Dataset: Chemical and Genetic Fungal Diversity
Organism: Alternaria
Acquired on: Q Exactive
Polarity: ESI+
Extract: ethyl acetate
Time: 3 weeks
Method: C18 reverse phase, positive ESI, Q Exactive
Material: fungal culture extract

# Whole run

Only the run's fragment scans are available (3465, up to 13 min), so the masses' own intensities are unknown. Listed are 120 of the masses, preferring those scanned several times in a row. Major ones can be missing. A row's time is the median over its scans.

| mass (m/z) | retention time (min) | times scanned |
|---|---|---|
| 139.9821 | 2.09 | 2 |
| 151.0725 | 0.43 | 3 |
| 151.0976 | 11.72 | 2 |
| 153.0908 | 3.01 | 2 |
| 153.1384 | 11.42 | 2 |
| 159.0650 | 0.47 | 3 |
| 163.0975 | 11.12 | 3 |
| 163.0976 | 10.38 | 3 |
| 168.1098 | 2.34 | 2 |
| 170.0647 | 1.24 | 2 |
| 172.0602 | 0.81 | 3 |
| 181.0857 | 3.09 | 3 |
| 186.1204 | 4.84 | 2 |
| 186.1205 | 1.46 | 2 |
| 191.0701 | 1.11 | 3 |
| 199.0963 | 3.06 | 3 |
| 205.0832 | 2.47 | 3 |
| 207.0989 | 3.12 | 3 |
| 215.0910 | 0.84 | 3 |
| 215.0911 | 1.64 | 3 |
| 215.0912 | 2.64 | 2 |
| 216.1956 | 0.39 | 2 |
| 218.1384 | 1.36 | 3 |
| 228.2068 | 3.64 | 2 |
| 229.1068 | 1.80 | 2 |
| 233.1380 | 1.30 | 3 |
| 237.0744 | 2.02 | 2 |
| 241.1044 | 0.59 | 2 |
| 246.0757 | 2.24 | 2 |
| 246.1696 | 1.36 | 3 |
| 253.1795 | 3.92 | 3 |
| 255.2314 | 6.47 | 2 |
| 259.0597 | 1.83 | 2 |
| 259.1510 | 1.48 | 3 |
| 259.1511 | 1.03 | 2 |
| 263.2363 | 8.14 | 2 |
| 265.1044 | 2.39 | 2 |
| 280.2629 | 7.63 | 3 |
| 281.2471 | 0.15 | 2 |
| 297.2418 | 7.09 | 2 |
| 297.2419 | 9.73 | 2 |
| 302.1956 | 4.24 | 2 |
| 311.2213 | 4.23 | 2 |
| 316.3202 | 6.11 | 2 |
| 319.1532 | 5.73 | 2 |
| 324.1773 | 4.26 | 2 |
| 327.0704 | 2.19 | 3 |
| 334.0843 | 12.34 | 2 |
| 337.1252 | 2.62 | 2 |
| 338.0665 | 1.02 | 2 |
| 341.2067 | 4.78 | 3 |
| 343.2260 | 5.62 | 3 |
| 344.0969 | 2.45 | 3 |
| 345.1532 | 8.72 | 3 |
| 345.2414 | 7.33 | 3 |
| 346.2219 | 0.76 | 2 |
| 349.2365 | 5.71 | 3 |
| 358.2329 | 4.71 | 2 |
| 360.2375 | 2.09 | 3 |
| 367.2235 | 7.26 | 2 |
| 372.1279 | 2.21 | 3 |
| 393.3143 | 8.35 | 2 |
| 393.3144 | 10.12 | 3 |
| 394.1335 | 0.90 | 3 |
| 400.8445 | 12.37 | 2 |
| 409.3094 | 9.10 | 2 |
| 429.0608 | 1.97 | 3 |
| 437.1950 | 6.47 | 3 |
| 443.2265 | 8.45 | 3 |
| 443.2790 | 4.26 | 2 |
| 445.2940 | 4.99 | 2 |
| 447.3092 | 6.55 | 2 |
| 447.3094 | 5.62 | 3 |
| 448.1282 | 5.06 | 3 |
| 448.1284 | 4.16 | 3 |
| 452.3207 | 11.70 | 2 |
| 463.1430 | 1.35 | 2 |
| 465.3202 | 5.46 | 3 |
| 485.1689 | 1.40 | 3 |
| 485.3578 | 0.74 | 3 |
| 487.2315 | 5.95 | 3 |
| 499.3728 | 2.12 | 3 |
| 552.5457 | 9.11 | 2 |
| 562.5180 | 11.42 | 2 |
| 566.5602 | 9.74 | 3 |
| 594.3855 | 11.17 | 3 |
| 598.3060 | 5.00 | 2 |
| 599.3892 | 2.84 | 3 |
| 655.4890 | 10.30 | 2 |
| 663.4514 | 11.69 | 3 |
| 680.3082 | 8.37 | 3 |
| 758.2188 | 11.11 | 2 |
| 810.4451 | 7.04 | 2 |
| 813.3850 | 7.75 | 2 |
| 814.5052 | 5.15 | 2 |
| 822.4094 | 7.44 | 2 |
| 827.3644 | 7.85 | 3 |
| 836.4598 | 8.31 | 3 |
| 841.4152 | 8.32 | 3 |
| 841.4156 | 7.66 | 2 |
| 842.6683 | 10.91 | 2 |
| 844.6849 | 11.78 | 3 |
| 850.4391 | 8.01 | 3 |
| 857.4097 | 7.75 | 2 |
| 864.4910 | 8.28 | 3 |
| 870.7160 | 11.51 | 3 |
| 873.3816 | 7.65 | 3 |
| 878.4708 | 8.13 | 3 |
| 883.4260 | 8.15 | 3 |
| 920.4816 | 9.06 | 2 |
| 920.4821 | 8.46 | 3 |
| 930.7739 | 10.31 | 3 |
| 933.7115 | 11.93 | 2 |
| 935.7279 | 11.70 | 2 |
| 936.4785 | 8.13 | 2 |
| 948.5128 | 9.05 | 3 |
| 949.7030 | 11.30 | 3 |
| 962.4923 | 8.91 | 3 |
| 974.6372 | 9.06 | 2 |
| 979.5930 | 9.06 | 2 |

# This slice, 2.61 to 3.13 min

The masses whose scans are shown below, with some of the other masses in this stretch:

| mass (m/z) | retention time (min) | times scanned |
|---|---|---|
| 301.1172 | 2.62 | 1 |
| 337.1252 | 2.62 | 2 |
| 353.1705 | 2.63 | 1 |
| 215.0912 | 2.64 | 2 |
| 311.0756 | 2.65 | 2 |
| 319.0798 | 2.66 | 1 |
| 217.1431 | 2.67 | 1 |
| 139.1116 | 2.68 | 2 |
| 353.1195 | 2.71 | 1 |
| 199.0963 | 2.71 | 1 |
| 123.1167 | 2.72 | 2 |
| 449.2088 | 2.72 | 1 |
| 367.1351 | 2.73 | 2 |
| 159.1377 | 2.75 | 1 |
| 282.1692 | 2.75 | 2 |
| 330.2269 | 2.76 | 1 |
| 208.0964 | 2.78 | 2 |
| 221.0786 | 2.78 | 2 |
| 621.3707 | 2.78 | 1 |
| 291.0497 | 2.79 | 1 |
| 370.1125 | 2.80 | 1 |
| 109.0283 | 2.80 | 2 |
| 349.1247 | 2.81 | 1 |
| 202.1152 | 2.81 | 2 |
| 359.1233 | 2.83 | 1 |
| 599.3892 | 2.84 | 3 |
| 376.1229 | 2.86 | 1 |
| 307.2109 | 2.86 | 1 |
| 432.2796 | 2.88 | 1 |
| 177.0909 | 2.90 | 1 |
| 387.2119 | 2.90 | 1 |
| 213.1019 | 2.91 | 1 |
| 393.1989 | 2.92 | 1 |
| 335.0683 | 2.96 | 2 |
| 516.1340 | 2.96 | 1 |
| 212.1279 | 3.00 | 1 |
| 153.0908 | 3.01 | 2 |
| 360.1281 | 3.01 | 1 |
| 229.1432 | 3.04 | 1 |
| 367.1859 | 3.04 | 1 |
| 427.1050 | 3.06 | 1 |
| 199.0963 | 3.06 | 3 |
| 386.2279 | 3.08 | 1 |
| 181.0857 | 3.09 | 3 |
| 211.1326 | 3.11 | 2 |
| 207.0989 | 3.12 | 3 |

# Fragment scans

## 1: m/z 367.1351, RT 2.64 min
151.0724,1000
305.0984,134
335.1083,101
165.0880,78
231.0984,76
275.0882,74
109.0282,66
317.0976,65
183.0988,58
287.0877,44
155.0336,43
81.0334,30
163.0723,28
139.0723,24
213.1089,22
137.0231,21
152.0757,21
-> Precursor loses CH4O to 335.1083. Low-mass fragments fit 109.0282 C6H5O2+. No confident formula. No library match.

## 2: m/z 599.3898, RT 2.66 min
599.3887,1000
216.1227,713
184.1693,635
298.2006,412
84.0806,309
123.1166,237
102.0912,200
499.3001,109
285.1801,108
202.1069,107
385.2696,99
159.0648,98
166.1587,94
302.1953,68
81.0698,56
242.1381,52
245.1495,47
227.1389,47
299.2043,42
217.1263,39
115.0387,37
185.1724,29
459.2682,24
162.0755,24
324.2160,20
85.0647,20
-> Ion formula probably C31H55N2O9+. Estimated probability 0.67.
Peak assignments: m/z 599.3887 precursor; m/z 499.3001 C25H43N2O8+; m/z 385.2696 C20H37N2O5+; m/z 302.1953 C15H28NO5+; m/z 298.2006 C16H28NO4+; m/z 285.1801 C14H25N2O4+; m/z 245.1495 C11H21N2O4+; m/z 242.1381 C12H20NO4+; m/z 227.1389 C11H19N2O3+; m/z 216.1227 C10H18NO4+; m/z 202.1069 C9H16NO4+; m/z 184.1693 C11H22NO+; m/z 166.1587 C11H20N+; m/z 159.0648 C7H11O4+; m/z 123.1166 C9H15+; m/z 115.0387 C5H7O3+; m/z 102.0912 C5H12NO+; m/z 84.0806 C5H10N+; m/z 81.0698 C6H9+

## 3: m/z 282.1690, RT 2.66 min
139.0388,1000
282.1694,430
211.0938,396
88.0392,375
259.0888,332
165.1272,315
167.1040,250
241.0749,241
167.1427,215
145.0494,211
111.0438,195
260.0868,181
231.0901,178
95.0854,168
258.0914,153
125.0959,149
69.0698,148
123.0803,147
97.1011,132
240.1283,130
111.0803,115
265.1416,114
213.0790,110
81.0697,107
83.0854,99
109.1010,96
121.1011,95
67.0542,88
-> Ion formula probably C15H24NO4+. Estimated probability 0.89.
Peak assignments: m/z 282.1694 precursor; m/z 167.1427 C11H19O+; m/z 165.1272 C11H17O+; m/z 145.0494 C6H9O4+; m/z 139.0388 C7H7O3+; m/z 125.0959 C8H13O+; m/z 123.0803 C8H11O+; m/z 111.0803 C7H11O+; m/z 111.0438 C6H7O2+; m/z 109.1010 C8H13+; m/z 97.1011 C7H13+; m/z 95.0854 C7H11+; m/z 88.0392 C3H6NO2+; m/z 83.0854 C6H11+; m/z 81.0697 C6H9+; m/z 69.0698 C5H9+; m/z 67.0542 C5H7+

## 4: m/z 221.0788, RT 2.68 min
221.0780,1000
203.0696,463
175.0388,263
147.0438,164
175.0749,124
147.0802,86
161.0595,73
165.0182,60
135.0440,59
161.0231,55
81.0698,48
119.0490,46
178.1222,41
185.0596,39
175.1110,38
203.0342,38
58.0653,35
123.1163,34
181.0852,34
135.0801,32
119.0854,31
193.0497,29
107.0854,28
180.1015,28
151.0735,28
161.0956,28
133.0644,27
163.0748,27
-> Ion formula probably C10H14NaO4+. This scan alone may not settle the call.

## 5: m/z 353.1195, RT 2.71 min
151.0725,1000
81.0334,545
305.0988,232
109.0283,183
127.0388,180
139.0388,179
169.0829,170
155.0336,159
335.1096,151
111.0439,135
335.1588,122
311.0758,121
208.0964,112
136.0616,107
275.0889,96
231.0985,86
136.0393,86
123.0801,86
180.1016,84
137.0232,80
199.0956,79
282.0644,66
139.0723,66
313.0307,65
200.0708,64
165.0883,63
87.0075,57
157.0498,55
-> Ion formula probably C15H22NaO8+. Estimated probability 0.58.
Peak assignments: m/z 335.1096 C15H20NaO7+ (H2O lost); m/z 305.0988 C14H18NaO6+ (CH4O2 lost); m/z 275.0889 C13H16NaO5+ (C2H6O3 lost); m/z 231.0985 C12H16NaO3+; m/z 199.0956 C10H15O4+; m/z 169.0829 C7H14NaO3+; m/z 165.0883 C8H14NaO2+; m/z 157.0498 C7H9O4+; m/z 155.0336 C7H7O4+; m/z 151.0725 C7H12NaO2+; m/z 139.0723 C6H12NaO2+; m/z 139.0388 C7H7O3+; m/z 137.0232 C7H5O3+; m/z 127.0388 C6H7O3+; m/z 123.0801 C8H11O+; m/z 111.0439 C6H7O2+; m/z 109.0283 C6H5O2+; m/z 87.0075 C3H3O3+; m/z 81.0334 C5H5O+

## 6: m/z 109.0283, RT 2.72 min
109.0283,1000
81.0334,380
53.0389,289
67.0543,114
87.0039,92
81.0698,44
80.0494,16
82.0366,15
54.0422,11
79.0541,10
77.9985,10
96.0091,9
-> Tentatively 5-Hydroxymethyl-2-furancarboxaldehyde, O=Cc1ccc(CO)o1 or a related isomer (C6H6O3, [M+H-H2O]+). Estimated probability 0.55.
Peak assignments: m/z 109.0283 precursor; m/z 81.0334 C5H5O+ (CO lost); m/z 53.0389 C4H5+ (C2O2 lost)
Ranked candidates: 5-Hydroxymethyl-2-furancarboxaldehyde, O=Cc1ccc(CO)o1 as [M+H-H2O]+: 27%; 1,4-benzoquinone, O=C1C=CC(=O)C=C1 as [M+H]+: 4%; other: 69%

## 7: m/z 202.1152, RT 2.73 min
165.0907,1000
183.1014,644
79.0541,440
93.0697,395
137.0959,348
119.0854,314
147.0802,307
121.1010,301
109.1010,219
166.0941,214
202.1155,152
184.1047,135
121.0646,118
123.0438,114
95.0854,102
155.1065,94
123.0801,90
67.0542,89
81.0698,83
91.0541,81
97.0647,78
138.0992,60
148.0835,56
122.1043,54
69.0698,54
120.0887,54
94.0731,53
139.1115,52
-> Ion C10H17O4+, likely [M+H]+ of C10H16O4; structure open. The selected precursor is its M+1 isotope peak. Estimated probability 0.86.

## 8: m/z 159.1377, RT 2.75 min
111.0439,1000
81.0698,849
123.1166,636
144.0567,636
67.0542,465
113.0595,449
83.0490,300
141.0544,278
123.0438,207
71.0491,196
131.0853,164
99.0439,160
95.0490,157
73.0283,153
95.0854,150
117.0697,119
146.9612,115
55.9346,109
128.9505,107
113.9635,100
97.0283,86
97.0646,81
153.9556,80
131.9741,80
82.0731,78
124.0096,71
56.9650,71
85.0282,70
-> Ion C9H19O2+, likely [M+H]+ of C9H18O2; structure open.

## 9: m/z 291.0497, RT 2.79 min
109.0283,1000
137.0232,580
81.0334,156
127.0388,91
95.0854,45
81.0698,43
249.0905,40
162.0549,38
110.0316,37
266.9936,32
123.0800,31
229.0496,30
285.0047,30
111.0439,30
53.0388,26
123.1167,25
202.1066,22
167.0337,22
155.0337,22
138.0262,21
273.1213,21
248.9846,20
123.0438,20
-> Composition C14H11O7+; not identified further. Estimated probability 0.93.
Peak assignments: m/z 137.0232 C7H5O3+; m/z 127.0388 C6H7O3+; m/z 109.0283 C6H5O2+; m/z 81.0334 C5H5O+

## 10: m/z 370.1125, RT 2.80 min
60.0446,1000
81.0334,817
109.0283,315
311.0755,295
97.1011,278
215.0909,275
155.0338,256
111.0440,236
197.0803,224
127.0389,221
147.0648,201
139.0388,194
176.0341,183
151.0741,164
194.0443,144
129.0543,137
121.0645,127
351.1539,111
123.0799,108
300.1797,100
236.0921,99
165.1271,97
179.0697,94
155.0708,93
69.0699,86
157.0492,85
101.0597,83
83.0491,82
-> Level 4: C16H20NO9+.
Peak assignments: m/z 311.0755 C14H15O8+ (C2H5NO lost); m/z 236.0921 C12H14NO4+; m/z 215.0909 C10H15O5+; m/z 197.0803 C10H13O4+; m/z 194.0443 C9H8NO4+; m/z 179.0697 C10H11O3+; m/z 176.0341 C9H6NO3+; m/z 165.1271 C11H17O+; m/z 157.0492 C7H9O4+; m/z 155.0708 C8H11O3+; m/z 155.0338 C7H7O4+; m/z 147.0648 C6H11O4+; m/z 139.0388 C7H7O3+; m/z 129.0543 C6H9O3+; m/z 127.0389 C6H7O3+; m/z 123.0799 C8H11O+; m/z 121.0645 C8H9O+; m/z 111.0440 C6H7O2+; m/z 109.0283 C6H5O2+; m/z 101.0597 C5H9O2+; m/z 97.1011 C7H13+; m/z 83.0491 C5H7O+; m/z 81.0334 C5H5O+; m/z 69.0699 C5H9+

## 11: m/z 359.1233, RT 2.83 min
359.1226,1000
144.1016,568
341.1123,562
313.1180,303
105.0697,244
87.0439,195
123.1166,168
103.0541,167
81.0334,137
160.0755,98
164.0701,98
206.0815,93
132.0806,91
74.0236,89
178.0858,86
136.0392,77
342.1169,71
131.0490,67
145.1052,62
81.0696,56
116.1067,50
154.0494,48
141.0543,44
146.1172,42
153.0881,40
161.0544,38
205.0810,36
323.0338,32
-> Ion C18H19N2O6+, likely [M+H]+ of C18H18N2O6; structure open. Estimated probability 0.80.
Peak assignments: m/z 359.1226 precursor; m/z 341.1123 C18H17N2O5+ (H2O lost); m/z 313.1180 C17H17N2O4+ (CH2O2 lost); m/z 206.0815 C11H12NO3+; m/z 205.0810 C7H13N2O5+; m/z 178.0858 C10H12NO2+; m/z 164.0701 C9H10NO2+; m/z 160.0755 C10H10NO+; m/z 154.0494 C7H8NO3+; m/z 141.0543 C7H9O3+; m/z 136.0392 C7H6NO2+; m/z 132.0806 C9H10N+; m/z 131.0490 C9H7O+; m/z 105.0697 C8H9+; m/z 103.0541 C8H7+; m/z 87.0439 C4H7O2+; m/z 81.0696 C6H9+; m/z 81.0334 C5H5O+; m/z 74.0236 C2H4NO2+

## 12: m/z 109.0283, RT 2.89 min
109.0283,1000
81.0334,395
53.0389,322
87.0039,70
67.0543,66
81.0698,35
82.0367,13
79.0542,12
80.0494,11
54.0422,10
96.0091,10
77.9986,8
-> Composition C6H5O2+; not identified further. Estimated probability 1.00.
Peak assignments: m/z 109.0283 precursor; m/z 81.0334 C5H5O+ (CO lost); m/z 53.0389 C4H5+ (C2O2 lost)
Ranked candidates: 1,4-benzoquinone, O=C1C=CC(=O)C=C1 as [M+H]+: 27%; 5-Hydroxymethyl-2-furancarboxaldehyde, O=Cc1ccc(CO)o1 as [M+H-H2O]+: 10%; 1,2-Benzoquinone, O=C1C=CC=CC1=O as [M+H]+: 6%; other: 57%

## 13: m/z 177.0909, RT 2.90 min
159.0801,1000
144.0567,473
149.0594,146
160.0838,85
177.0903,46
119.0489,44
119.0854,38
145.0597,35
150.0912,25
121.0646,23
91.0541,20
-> Composition C11H13O2+; not identified further. Estimated probability 1.00.
Peak assignments: m/z 177.0903 precursor; m/z 159.0801 C11H11O+ (H2O lost); m/z 149.0594 C9H9O2+ (C2H4 lost); m/z 144.0567 C10H8O+•; m/z 119.0489 C8H7O+ (C3H6O lost)

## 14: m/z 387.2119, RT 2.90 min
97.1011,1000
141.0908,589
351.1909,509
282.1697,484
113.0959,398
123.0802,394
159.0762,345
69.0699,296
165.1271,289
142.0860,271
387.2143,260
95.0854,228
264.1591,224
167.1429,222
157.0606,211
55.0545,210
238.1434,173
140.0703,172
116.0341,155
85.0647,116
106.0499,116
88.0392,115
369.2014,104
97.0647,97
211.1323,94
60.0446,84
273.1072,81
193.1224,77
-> Ion C18H31N2O7+; neutral C18H30N2O7, RDBE 5; structure open.
Peak assignments: m/z 387.2143 precursor; m/z 369.2014 C18H29N2O6+ (H2O lost); m/z 351.1909 C18H27N2O5+ (2 H2O lost); m/z 282.1697 C15H24NO4+; m/z 273.1072 C11H17N2O6+; m/z 264.1591 C15H22NO3+; m/z 238.1434 C13H20NO3+; m/z 211.1323 C12H19O3+; m/z 193.1224 C12H17O2+; m/z 167.1429 C11H19O+; m/z 165.1271 C11H17O+; m/z 159.0762 C6H11N2O3+; m/z 157.0606 C6H9N2O3+; m/z 142.0860 C7H12NO2+; m/z 141.0908 C8H13O2+; m/z 140.0703 C7H10NO2+; m/z 123.0802 C8H11O+; m/z 116.0341 C4H6NO3+; m/z 113.0959 C7H13O+; m/z 106.0499 C3H8NO3+; m/z 97.1011 C7H13+; m/z 97.0647 C6H9O+; m/z 95.0854 C7H11+; m/z 88.0392 C3H6NO2+; m/z 85.0647 C5H9O+; m/z 69.0699 C5H9+; m/z 60.0446 C2H6NO+; m/z 55.0545 C4H7+

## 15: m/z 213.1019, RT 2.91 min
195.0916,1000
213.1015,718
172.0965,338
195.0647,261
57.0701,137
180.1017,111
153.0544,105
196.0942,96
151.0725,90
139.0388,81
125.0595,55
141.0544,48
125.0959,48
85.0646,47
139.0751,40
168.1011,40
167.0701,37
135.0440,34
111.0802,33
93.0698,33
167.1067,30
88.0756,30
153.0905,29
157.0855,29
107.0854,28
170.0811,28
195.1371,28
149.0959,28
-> Ion C13H13N2O+, likely [M+H]+ of C13H12N2O; structure open. Estimated probability 0.98.
Peak assignments: m/z 213.1015 precursor; m/z 195.0916 C13H11N2+ (H2O lost); m/z 85.0646 C5H9O+

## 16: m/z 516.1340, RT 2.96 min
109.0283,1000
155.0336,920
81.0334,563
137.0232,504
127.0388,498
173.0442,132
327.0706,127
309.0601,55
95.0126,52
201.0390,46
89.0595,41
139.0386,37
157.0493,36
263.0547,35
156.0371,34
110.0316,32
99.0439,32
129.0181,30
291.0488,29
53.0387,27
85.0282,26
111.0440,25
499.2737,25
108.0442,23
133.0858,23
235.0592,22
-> Ion C21H26NO14+, likely [M+NH4]+ of C21H22O14; structure open. Estimated probability 0.85.
Peak assignments: m/z 327.0706 C14H15O9+; m/z 309.0601 C14H13O8+; m/z 201.0390 C8H9O6+; m/z 173.0442 C7H9O5+; m/z 155.0336 C7H7O4+; m/z 137.0232 C7H5O3+; m/z 127.0388 C6H7O3+; m/z 109.0283 C6H5O2+; m/z 95.0126 C5H3O2+; m/z 89.0595 C4H9O2+; m/z 81.0334 C5H5O+

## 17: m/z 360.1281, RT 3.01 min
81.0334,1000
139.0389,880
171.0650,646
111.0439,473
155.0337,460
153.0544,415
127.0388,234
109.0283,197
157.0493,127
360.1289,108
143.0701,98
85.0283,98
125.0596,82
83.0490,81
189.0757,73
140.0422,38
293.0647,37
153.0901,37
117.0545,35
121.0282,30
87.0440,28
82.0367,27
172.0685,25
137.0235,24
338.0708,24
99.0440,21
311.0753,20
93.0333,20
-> Ion C15H22NO9+, likely [M+NH4]+ of C15H18O9; structure open. Estimated probability 0.97.
Peak assignments: m/z 360.1289 precursor; m/z 189.0757 C8H13O5+; m/z 171.0650 C8H11O4+; m/z 157.0493 C7H9O4+; m/z 155.0337 C7H7O4+; m/z 153.0544 C8H9O3+; m/z 143.0701 C7H11O3+; m/z 139.0389 C7H7O3+; m/z 127.0388 C6H7O3+; m/z 125.0596 C7H9O2+; m/z 111.0439 C6H7O2+; m/z 109.0283 C6H5O2+; m/z 85.0283 C4H5O2+; m/z 83.0490 C5H7O+; m/z 81.0334 C5H5O+

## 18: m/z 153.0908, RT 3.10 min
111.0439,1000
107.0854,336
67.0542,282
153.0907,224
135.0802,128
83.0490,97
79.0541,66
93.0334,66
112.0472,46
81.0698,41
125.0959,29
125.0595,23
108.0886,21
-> Composition C9H13O2+; not identified further. Estimated probability 0.99.
Peak assignments: m/z 153.0907 precursor; m/z 135.0802 C9H11O+ (H2O lost); m/z 111.0439 C6H7O2+ (C3H6 lost); m/z 107.0854 C8H11+ (CH2O2 lost); m/z 93.0334 C6H5O+ (C3H8O lost); m/z 83.0490 C5H7O+ (C4H6O lost); m/z 81.0698 C6H9+ (C3H4O2 lost); m/z 79.0541 C6H7+ (C3H6O2 lost); m/z 67.0542 C5H7+ (C4H6O2 lost)

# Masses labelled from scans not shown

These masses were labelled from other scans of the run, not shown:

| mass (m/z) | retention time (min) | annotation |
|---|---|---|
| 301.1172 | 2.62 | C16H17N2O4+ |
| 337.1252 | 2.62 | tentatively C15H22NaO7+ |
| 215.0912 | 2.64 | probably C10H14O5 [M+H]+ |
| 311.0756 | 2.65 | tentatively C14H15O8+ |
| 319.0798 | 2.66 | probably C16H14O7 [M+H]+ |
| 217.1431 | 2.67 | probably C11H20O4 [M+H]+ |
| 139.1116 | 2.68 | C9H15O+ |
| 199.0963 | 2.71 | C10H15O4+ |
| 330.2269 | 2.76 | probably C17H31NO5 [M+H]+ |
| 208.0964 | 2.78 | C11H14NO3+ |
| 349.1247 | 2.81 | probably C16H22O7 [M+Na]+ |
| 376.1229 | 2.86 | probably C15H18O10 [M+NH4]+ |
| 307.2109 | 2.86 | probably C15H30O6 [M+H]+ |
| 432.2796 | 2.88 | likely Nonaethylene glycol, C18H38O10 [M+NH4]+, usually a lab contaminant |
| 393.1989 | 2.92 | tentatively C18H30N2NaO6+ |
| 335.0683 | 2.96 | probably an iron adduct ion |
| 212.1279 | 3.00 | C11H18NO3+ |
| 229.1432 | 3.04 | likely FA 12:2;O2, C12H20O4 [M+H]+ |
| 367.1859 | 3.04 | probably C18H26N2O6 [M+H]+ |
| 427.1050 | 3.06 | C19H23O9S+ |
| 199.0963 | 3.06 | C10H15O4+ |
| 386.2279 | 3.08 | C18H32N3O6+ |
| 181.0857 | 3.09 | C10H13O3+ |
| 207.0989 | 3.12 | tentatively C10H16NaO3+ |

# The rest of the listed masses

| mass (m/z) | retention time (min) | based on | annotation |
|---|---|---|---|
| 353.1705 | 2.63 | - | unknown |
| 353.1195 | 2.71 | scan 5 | tentatively C15H22NaO8+ |
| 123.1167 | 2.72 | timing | probably [M+H-2H2O]+ of the molecule that gives 159.1377 (C9H18O2) |
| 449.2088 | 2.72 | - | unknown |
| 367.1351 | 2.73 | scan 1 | unknown |
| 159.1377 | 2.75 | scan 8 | probably C9H18O2 [M+H]+ |
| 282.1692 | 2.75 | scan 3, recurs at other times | tentatively C15H24NO4+ (perhaps background, or a peak's tail) |
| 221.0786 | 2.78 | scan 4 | tentatively C10H14NaO4+ |
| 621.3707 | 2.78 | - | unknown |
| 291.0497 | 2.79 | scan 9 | C14H11O7+ |
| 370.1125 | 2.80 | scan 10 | C16H20NO9+ |
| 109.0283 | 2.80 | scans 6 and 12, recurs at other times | tentatively 5-Hydroxymethyl-2-furancarboxaldehyde or an isomer, C6H6O3 [M+H-H2O]+ (perhaps background, or a peak's tail) |
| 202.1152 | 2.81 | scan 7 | perhaps an isotope peak of C10H17O4+ |
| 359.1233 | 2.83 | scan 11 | probably C18H18N2O6 [M+H]+ |
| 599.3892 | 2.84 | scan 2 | tentatively C31H55N2O9+ |
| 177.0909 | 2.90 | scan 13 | C11H13O2+ |
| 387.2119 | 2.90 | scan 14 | C18H31N2O7+ |
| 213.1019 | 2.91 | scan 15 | probably C13H12N2O [M+H]+ |
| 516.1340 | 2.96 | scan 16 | probably C21H22O14 [M+NH4]+ |
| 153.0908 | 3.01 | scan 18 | C9H13O2+ |
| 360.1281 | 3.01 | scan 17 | probably C15H18O9 [M+NH4]+ |
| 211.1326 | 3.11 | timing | probably [M+H-H2O]+ of the molecule that gives 229.1432 (likely FA 12:2;O2) |

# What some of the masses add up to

- At 2.75 min, 2 masses probably come from one molecule, C9H18O2: 159.1377 [M+H]+ and 123.1167 [M+H-2H2O]+.
- At 3.04 min, 2 masses probably come from one molecule, likely FA 12:2;O2 (C12H20O4): 229.1432 [M+H]+ and 211.1326 [M+H-H2O]+.